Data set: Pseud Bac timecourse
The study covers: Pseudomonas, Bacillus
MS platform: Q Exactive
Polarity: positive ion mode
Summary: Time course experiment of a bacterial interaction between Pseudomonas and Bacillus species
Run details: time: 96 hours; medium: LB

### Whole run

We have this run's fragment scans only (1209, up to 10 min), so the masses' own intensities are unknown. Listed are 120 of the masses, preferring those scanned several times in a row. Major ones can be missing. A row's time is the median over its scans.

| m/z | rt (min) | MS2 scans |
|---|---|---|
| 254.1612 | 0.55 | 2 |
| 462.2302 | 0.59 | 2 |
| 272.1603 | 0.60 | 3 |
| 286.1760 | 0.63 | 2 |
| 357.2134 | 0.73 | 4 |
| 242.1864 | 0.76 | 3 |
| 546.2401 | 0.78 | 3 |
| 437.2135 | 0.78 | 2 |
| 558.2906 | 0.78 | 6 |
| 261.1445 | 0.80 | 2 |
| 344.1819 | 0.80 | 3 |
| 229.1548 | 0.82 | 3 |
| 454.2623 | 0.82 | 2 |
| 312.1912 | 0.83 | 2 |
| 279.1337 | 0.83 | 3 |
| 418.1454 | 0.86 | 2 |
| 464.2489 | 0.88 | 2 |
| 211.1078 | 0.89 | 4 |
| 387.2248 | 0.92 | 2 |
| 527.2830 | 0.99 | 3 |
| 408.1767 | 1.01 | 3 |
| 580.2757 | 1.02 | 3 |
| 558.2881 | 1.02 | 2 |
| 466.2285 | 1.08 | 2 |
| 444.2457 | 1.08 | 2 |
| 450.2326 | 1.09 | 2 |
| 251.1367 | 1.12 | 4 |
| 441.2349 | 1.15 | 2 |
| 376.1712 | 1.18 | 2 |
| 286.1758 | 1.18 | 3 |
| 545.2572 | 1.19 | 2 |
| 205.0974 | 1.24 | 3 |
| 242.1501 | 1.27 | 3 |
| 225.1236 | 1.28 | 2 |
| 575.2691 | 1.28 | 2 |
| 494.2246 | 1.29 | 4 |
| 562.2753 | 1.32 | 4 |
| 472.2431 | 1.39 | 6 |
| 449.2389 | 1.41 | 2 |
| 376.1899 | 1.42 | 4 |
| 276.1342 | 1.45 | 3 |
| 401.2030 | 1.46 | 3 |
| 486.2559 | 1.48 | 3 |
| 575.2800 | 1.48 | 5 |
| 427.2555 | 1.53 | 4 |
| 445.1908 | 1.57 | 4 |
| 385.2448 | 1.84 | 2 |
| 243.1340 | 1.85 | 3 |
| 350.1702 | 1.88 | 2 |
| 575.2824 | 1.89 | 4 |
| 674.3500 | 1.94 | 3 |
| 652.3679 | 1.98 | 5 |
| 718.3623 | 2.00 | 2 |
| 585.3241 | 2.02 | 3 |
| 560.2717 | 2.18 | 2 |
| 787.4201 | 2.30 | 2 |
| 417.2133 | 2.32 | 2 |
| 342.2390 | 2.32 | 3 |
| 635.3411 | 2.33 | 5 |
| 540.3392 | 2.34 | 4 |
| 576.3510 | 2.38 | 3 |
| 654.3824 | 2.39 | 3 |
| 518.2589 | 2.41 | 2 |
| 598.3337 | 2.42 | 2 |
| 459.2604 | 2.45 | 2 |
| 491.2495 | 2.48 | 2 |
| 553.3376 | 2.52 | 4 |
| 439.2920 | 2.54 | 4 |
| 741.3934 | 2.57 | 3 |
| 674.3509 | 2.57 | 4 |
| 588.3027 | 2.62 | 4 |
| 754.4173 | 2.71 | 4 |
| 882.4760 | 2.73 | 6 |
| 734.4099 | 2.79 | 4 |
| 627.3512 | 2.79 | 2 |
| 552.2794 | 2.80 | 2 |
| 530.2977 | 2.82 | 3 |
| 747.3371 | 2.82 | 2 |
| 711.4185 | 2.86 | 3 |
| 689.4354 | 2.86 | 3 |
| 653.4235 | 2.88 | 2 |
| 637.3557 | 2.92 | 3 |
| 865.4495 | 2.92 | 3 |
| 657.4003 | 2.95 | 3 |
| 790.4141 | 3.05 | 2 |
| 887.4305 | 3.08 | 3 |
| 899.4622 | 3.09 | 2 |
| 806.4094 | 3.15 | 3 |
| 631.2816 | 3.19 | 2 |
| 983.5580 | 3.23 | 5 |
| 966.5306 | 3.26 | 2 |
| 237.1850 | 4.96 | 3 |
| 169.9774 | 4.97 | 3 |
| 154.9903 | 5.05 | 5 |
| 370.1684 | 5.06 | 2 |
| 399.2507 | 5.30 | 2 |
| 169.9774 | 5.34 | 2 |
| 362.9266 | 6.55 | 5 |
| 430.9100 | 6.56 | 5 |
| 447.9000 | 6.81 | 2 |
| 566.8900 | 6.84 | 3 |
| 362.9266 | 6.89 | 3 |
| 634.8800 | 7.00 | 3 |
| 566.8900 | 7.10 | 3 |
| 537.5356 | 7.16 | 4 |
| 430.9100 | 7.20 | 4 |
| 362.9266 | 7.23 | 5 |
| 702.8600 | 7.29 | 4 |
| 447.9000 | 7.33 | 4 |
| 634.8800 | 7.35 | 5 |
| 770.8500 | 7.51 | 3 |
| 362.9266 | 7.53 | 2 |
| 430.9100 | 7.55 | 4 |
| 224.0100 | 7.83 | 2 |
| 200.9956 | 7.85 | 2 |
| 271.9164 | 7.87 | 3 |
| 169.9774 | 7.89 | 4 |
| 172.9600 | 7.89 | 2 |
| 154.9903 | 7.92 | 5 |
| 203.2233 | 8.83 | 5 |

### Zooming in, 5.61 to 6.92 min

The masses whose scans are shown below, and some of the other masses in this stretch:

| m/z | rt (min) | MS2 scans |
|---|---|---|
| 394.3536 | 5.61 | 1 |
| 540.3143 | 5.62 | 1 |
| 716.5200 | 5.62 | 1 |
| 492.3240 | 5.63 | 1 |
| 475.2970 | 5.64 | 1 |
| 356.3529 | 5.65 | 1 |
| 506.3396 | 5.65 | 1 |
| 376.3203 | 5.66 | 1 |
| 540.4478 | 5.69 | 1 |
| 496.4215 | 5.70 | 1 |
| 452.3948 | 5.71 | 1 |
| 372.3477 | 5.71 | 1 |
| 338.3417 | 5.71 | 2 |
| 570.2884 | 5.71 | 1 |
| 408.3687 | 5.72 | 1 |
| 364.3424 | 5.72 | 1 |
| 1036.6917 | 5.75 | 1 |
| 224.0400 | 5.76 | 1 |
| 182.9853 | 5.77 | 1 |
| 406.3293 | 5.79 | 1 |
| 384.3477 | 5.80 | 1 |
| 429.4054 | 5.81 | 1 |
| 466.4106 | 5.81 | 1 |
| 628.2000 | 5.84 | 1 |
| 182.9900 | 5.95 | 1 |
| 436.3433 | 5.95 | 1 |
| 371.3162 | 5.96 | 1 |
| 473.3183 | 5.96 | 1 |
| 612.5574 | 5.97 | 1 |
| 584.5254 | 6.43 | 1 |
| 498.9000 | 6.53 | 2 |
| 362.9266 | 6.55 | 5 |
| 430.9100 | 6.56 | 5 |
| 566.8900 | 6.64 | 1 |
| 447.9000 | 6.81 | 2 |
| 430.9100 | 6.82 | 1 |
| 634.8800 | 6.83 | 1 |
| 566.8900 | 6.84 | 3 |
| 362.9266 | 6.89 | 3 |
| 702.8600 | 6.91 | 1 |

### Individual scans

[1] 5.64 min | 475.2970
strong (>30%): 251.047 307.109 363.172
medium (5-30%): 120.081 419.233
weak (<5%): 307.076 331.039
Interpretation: [M+H]+ of C28H43O4P; best candidate, uncertain: bis(2,4-ditert-butylphenyl) hydrogen phosphate, CC(C)(C)c1ccc(OP(=O)(O)Oc2ccc(C(C)(C)C)cc2C(C)(C)C)c(C(C)(C)C)c1. Likely class: Organic phosphoric acids and derivatives.
Peaks: 363.172 C20H28O4P+ | 307.109 C16H20O4P+ | 251.047 C12H12O4P+
Ranked candidates for C28H43O4P [M+H]+: bis(2,4-ditert-butylphenyl) hydrogen phosphate, CC(C)(C)c1ccc(OP(=O)(O)Oc2ccc(C(C)(C)C)cc2C(C)(C)C)c(C(C)(C)C)c1: 0.59 | something else: 0.41

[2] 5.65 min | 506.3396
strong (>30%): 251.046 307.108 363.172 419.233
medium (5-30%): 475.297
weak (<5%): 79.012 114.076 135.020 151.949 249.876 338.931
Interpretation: Mass differences fit CH5N to 475.297. Tentative formulas, best first: C29H49NO4P+ 0.82. If right, neutral C29H48NO4P, [M+H]+. Assuming C29H49NO4P+: assigned ions: 475.297 C28H44O4P+, 419.233 C24H36O4P+, 363.172 C20H28O4P+, 307.108 C16H20O4P+, 251.046 C12H12O4P+.

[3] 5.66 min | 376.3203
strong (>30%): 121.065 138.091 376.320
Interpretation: [M+H]+ of C24H41NO2; probably N-[2-(4-hydroxyphenyl)ethyl]hexadecanamide, CCCCCCCCCCCCCCCC(=O)NCCc1ccc(O)cc1 or a near isomer. Likely class: Phenols.
Peaks: 376.320 precursor | 138.091 C8H12NO+ | 121.065 C8H9O+
Ranked candidates for C24H41NO2 [M+H]+: N-[2-(4-hydroxyphenyl)ethyl]hexadecanamide, CCCCCCCCCCCCCCCC(=O)NCCc1ccc(O)cc1: 0.49 | something else: 0.51

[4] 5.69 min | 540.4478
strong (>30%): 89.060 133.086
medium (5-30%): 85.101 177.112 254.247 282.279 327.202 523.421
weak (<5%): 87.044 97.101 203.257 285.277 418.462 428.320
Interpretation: [M+NH4]+ of C28H58O8; a weak lead is CCCCCCCCCCCCCCOCCOCCOCCOCCOCCOCCOCCO or something close to it. Likely class: Organooxygen compounds.
Peaks: 523.421 C28H59O8+ (loss of NH3) | 327.202 C14H31O8+ | 282.279 C18H36NO+ | 254.247 C16H32NO+ | 87.044 C4H7O2+ | 85.101 C6H13+

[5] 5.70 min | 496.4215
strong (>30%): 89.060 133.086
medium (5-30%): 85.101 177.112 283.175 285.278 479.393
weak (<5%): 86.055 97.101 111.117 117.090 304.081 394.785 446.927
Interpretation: [M+NH4]+ of C26H54O7; a weak lead is 3,6,9,12,15,18-Hexaoxadotriacontan-1-ol, CCCCCCCCCCCCCCOCCOCCOCCOCCOCCOCCO or something close to it. Likely class: Organooxygen compounds.
Peaks: 479.393 C26H55O7+ (loss of NH3) | 283.175 C12H27O7+ | 85.101 C6H13+

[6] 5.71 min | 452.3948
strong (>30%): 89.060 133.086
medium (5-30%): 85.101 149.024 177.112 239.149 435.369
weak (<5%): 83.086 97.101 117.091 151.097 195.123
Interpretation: [M+NH4]+ of C24H50O6; a weak lead is CCCCCCCCCCCCCCOCCOCCOCCOCCOCCO or something close to it. Likely class: Organooxygen compounds.
Peaks: 435.369 C24H51O6+ (loss of NH3) | 239.149 C10H23O6+ | 85.101 C6H13+

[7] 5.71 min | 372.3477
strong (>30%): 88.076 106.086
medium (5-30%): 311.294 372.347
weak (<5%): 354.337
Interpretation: [M+H]+ of C22H45NO3; probably N,N-bis(2-hydroxyethyl)octadecanamide, CCCCCCCCCCCCCCCCCC(=O)N(CCO)CCO or a near isomer. Likely class: Fatty Acyls.
Peaks: 372.347 precursor | 354.337 C22H44NO2+ (loss of H2O) | 311.294 C20H39O2+ (loss of C2H7NO) | 106.086 C4H12NO2+ | 88.076 C4H10NO+

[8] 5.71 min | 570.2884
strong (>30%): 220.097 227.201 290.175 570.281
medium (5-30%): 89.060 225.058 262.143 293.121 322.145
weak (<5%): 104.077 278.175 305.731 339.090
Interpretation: Small ions: 89.060 C4H9O2+. Tentative formulas, best first: C32H44NO6S+ 0.08.

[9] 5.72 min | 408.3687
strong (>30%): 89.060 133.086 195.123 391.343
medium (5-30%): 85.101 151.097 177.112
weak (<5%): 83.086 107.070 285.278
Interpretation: [M+NH4]+ of C22H46O5; a weak lead is 2-[2-[2-(2-tetradecoxyethoxy)ethoxy]ethoxy]ethanol, CCCCCCCCCCCCCCOCCOCCOCCOCCO or something close to it. Likely class: Organooxygen compounds.
Peaks: 391.343 C22H47O5+ (loss of NH3) | 195.123 C8H19O5+ | 151.097 C6H15O4+ | 85.101 C6H13+

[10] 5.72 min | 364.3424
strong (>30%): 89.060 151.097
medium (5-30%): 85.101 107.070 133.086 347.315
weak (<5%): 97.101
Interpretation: [M+NH4]+ of C20H42O4; a weak lead is 2-[2-(2-tetradecoxyethoxy)ethoxy]ethanol, CCCCCCCCCCCCCCOCCOCCOCCO or something close to it. Likely class: Organooxygen compounds.
Peaks: 347.315 C20H43O4+ (loss of NH3) | 151.097 C6H15O4+ | 107.070 C4H11O3+ | 85.101 C6H13+

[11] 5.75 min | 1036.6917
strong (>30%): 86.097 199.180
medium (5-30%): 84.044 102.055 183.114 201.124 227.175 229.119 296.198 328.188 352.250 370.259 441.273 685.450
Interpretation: Likely formula C53H93N7O13 ([M+H]+, ion C53H94N7O13+). Likely class: Peptidomimetics.
Peaks: 352.250 C21H30N5+ | 328.188 C16H22N7O+ | 296.198 C15H26N3O3+ | 227.175 C12H23N2O2+ | 201.124 C9H17N2O3+ | 199.180 C11H23N2O+ | 102.055 C4H8NO2+ | 86.097 C5H12N+ | 84.044 C4H6NO+

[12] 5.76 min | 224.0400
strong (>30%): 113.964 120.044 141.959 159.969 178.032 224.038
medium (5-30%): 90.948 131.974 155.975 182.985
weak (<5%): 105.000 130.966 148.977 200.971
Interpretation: Reads as inorganic or metal-containing ion.

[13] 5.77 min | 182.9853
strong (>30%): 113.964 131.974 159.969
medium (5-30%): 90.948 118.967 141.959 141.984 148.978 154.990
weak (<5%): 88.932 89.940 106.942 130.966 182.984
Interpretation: Reads as inorganic or metal-containing ion.

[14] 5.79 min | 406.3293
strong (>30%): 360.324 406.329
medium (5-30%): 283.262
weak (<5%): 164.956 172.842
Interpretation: Likely formula C23H45NO3 ([M+Na]+, ion C23H45NNaO3+).
Peaks: 406.329 precursor | 360.324 C22H43NNaO+ (loss of CH2O2) | 283.262 C18H35O2+
Ranked candidates for C23H45NO3 [M+Na]+: Serinolamide A, CCCCCCCCCCCCCC=CCCC(=O)N(C)C(CO)COC: 0.28 | 11-(dodecanoylamino)undecanoic acid, CCCCCCCCCCCC(=O)NCCCCCCCCCCC(=O)O: 0.04 | something else: 0.68

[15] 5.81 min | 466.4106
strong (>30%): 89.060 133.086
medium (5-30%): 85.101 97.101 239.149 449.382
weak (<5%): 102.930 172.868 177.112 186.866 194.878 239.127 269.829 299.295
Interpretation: [M+NH4]+ of C25H52O6; a weak lead is CCCCCCCCCCCCCCCOCCOCCOCCOCCOCCO or something close to it. Likely class: Organooxygen compounds.
Peaks: 449.382 C25H53O6+ (loss of NH3) | 239.149 C10H23O6+ | 97.101 C7H13+ | 85.101 C6H13+

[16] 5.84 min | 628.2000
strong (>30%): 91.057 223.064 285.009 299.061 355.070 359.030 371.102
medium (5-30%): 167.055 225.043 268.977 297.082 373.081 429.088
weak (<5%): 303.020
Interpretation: Reads as siloxane background ion.

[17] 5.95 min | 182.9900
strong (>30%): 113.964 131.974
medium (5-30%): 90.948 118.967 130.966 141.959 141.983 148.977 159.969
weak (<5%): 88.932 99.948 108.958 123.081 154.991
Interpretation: Reads as inorganic or metal-containing ion.

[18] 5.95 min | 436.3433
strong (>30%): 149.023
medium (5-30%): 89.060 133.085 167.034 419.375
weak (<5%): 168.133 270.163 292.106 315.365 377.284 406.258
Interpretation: Likely formula C26H42O4 ([M+NH4]+, ion C26H46NO4+). Likely class: Benzene and substituted derivatives.
Peaks: 167.034 C8H7O4+ | 149.023 C8H5O3+
Ranked candidates for C26H42O4 [M+NH4]+: Dinonyl phthalate, CCCCCCCCCOC(=O)c1ccccc1C(=O)OCCCCCCCCC: 0.10 | dinonan-2-yl benzene-1,3-dicarboxylate, CCCCCCCC(C)OC(=O)c1cccc(C(=O)OC(C)CCCCCCC)c1: 0.03 | Di(2,6-dimethyl-4-heptyl) phthalate, CC(C)CC(CC(C)C)OC(=O)c1ccccc1C(=O)OC(CC(C)C)CC(C)C: 0.03 | something else: 0.84

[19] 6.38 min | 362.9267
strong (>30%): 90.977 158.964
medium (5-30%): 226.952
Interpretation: Reads as salt cluster ion.

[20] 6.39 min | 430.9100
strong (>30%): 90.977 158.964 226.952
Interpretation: Reads as salt cluster ion.

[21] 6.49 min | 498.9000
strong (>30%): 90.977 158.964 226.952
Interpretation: Reads as salt cluster ion.

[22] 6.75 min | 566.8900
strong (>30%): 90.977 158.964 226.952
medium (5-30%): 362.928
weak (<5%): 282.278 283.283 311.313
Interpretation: Reads as salt cluster ion.

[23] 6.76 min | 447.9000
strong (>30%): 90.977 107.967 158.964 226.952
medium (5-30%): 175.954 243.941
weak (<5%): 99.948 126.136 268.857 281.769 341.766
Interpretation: Reads as inorganic or metal-containing ion.

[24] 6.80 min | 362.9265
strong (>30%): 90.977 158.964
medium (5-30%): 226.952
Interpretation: Reads as salt cluster ion.

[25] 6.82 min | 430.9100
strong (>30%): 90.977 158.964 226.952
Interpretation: Reads as salt cluster ion.

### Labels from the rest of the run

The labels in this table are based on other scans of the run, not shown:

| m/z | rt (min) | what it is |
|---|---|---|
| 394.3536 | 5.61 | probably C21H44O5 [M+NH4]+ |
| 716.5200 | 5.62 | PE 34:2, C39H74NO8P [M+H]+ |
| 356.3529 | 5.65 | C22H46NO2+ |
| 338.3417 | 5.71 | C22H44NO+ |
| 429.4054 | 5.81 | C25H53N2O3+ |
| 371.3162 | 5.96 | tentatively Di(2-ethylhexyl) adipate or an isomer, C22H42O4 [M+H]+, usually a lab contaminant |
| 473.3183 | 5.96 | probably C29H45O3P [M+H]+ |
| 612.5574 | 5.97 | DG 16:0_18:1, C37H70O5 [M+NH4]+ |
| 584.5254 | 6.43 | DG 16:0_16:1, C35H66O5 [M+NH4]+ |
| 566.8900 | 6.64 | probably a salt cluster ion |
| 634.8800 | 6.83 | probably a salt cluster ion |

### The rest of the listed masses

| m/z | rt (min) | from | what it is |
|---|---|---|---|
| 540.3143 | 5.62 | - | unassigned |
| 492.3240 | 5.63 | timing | probably [M+NH4]+ of the molecule that gives 475.2970 (C28H43O4P), usually a lab contaminant |
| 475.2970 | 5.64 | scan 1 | tentatively bis(2,4-ditert-butylphenyl) hydrogen phosphate, C28H43O4P [M+H]+, usually a lab contaminant |
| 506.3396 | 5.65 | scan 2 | unassigned |
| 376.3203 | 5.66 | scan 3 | likely N-[2-(4-hydroxyphenyl)ethyl]hexadecanamide or an isomer, C24H41NO2 [M+H]+ |
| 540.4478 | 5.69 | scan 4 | tentatively CCCCCCCCCCCCCCOCCOCCOCCOCCOCCOCCOCCO or an isomer, C28H58O8 [M+NH4]+, usually a lab contaminant |
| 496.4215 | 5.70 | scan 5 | tentatively 3,6,9,12,15,18-Hexaoxadotriacontan-1-ol or an isomer, C26H54O7 [M+NH4]+, usually a lab contaminant |
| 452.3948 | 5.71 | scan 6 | tentatively CCCCCCCCCCCCCCOCCOCCOCCOCCOCCO or an isomer, C24H50O6 [M+NH4]+, usually a lab contaminant |
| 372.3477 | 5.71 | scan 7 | likely N,N-bis(2-hydroxyethyl)octadecanamide or an isomer, C22H45NO3 [M+H]+, usually a lab contaminant |
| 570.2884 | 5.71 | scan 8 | unassigned |
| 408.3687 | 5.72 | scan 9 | tentatively 2-[2-[2-(2-tetradecoxyethoxy)ethoxy]ethoxy]ethanol or an isomer, C22H46O5 [M+NH4]+, usually a lab contaminant |
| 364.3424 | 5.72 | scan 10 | tentatively 2-[2-(2-tetradecoxyethoxy)ethoxy]ethanol or an isomer, C20H42O4 [M+NH4]+, usually a lab contaminant |
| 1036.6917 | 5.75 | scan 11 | probably C53H93N7O13 [M+H]+ |
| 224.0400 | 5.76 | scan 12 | probably an inorganic or metal-containing ion |
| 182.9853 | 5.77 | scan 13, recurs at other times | probably an inorganic or metal-containing ion (perhaps background, or a peak's tail) |
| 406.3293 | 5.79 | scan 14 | probably C23H45NO3 [M+Na]+ |
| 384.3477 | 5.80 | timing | probably [M+H]+ of the molecule that gives 406.3293 (C23H45NO3) |
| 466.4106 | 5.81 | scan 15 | tentatively CCCCCCCCCCCCCCCOCCOCCOCCOCCOCCO or an isomer, C25H52O6 [M+NH4]+, usually a lab contaminant |
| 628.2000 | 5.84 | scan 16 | probably a siloxane background ion |
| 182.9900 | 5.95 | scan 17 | probably an inorganic or metal-containing ion |
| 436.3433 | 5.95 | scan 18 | probably C26H42O4 [M+NH4]+ |
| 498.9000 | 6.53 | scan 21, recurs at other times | probably a salt cluster ion (perhaps background, or a peak's tail) |
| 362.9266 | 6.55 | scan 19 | probably a salt cluster ion |
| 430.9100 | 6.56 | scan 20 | probably a salt cluster ion |
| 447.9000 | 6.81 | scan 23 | probably an inorganic or metal-containing ion |
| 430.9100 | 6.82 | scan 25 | probably a salt cluster ion |
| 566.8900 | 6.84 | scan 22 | probably a salt cluster ion |
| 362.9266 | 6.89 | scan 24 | probably a salt cluster ion |
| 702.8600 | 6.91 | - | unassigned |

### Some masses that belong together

- At 5.64 min, 2 masses probably come from one molecule, tentatively bis(2,4-ditert-butylphenyl) hydrogen phosphate (C28H43O4P), usually a lab contaminant: 475.2970 [M+H]+ and 492.3240 [M+NH4]+.
- At 5.79 min, 2 masses probably come from one molecule, C23H45NO3: 406.3293 [M+Na]+ and 384.3477 [M+H]+.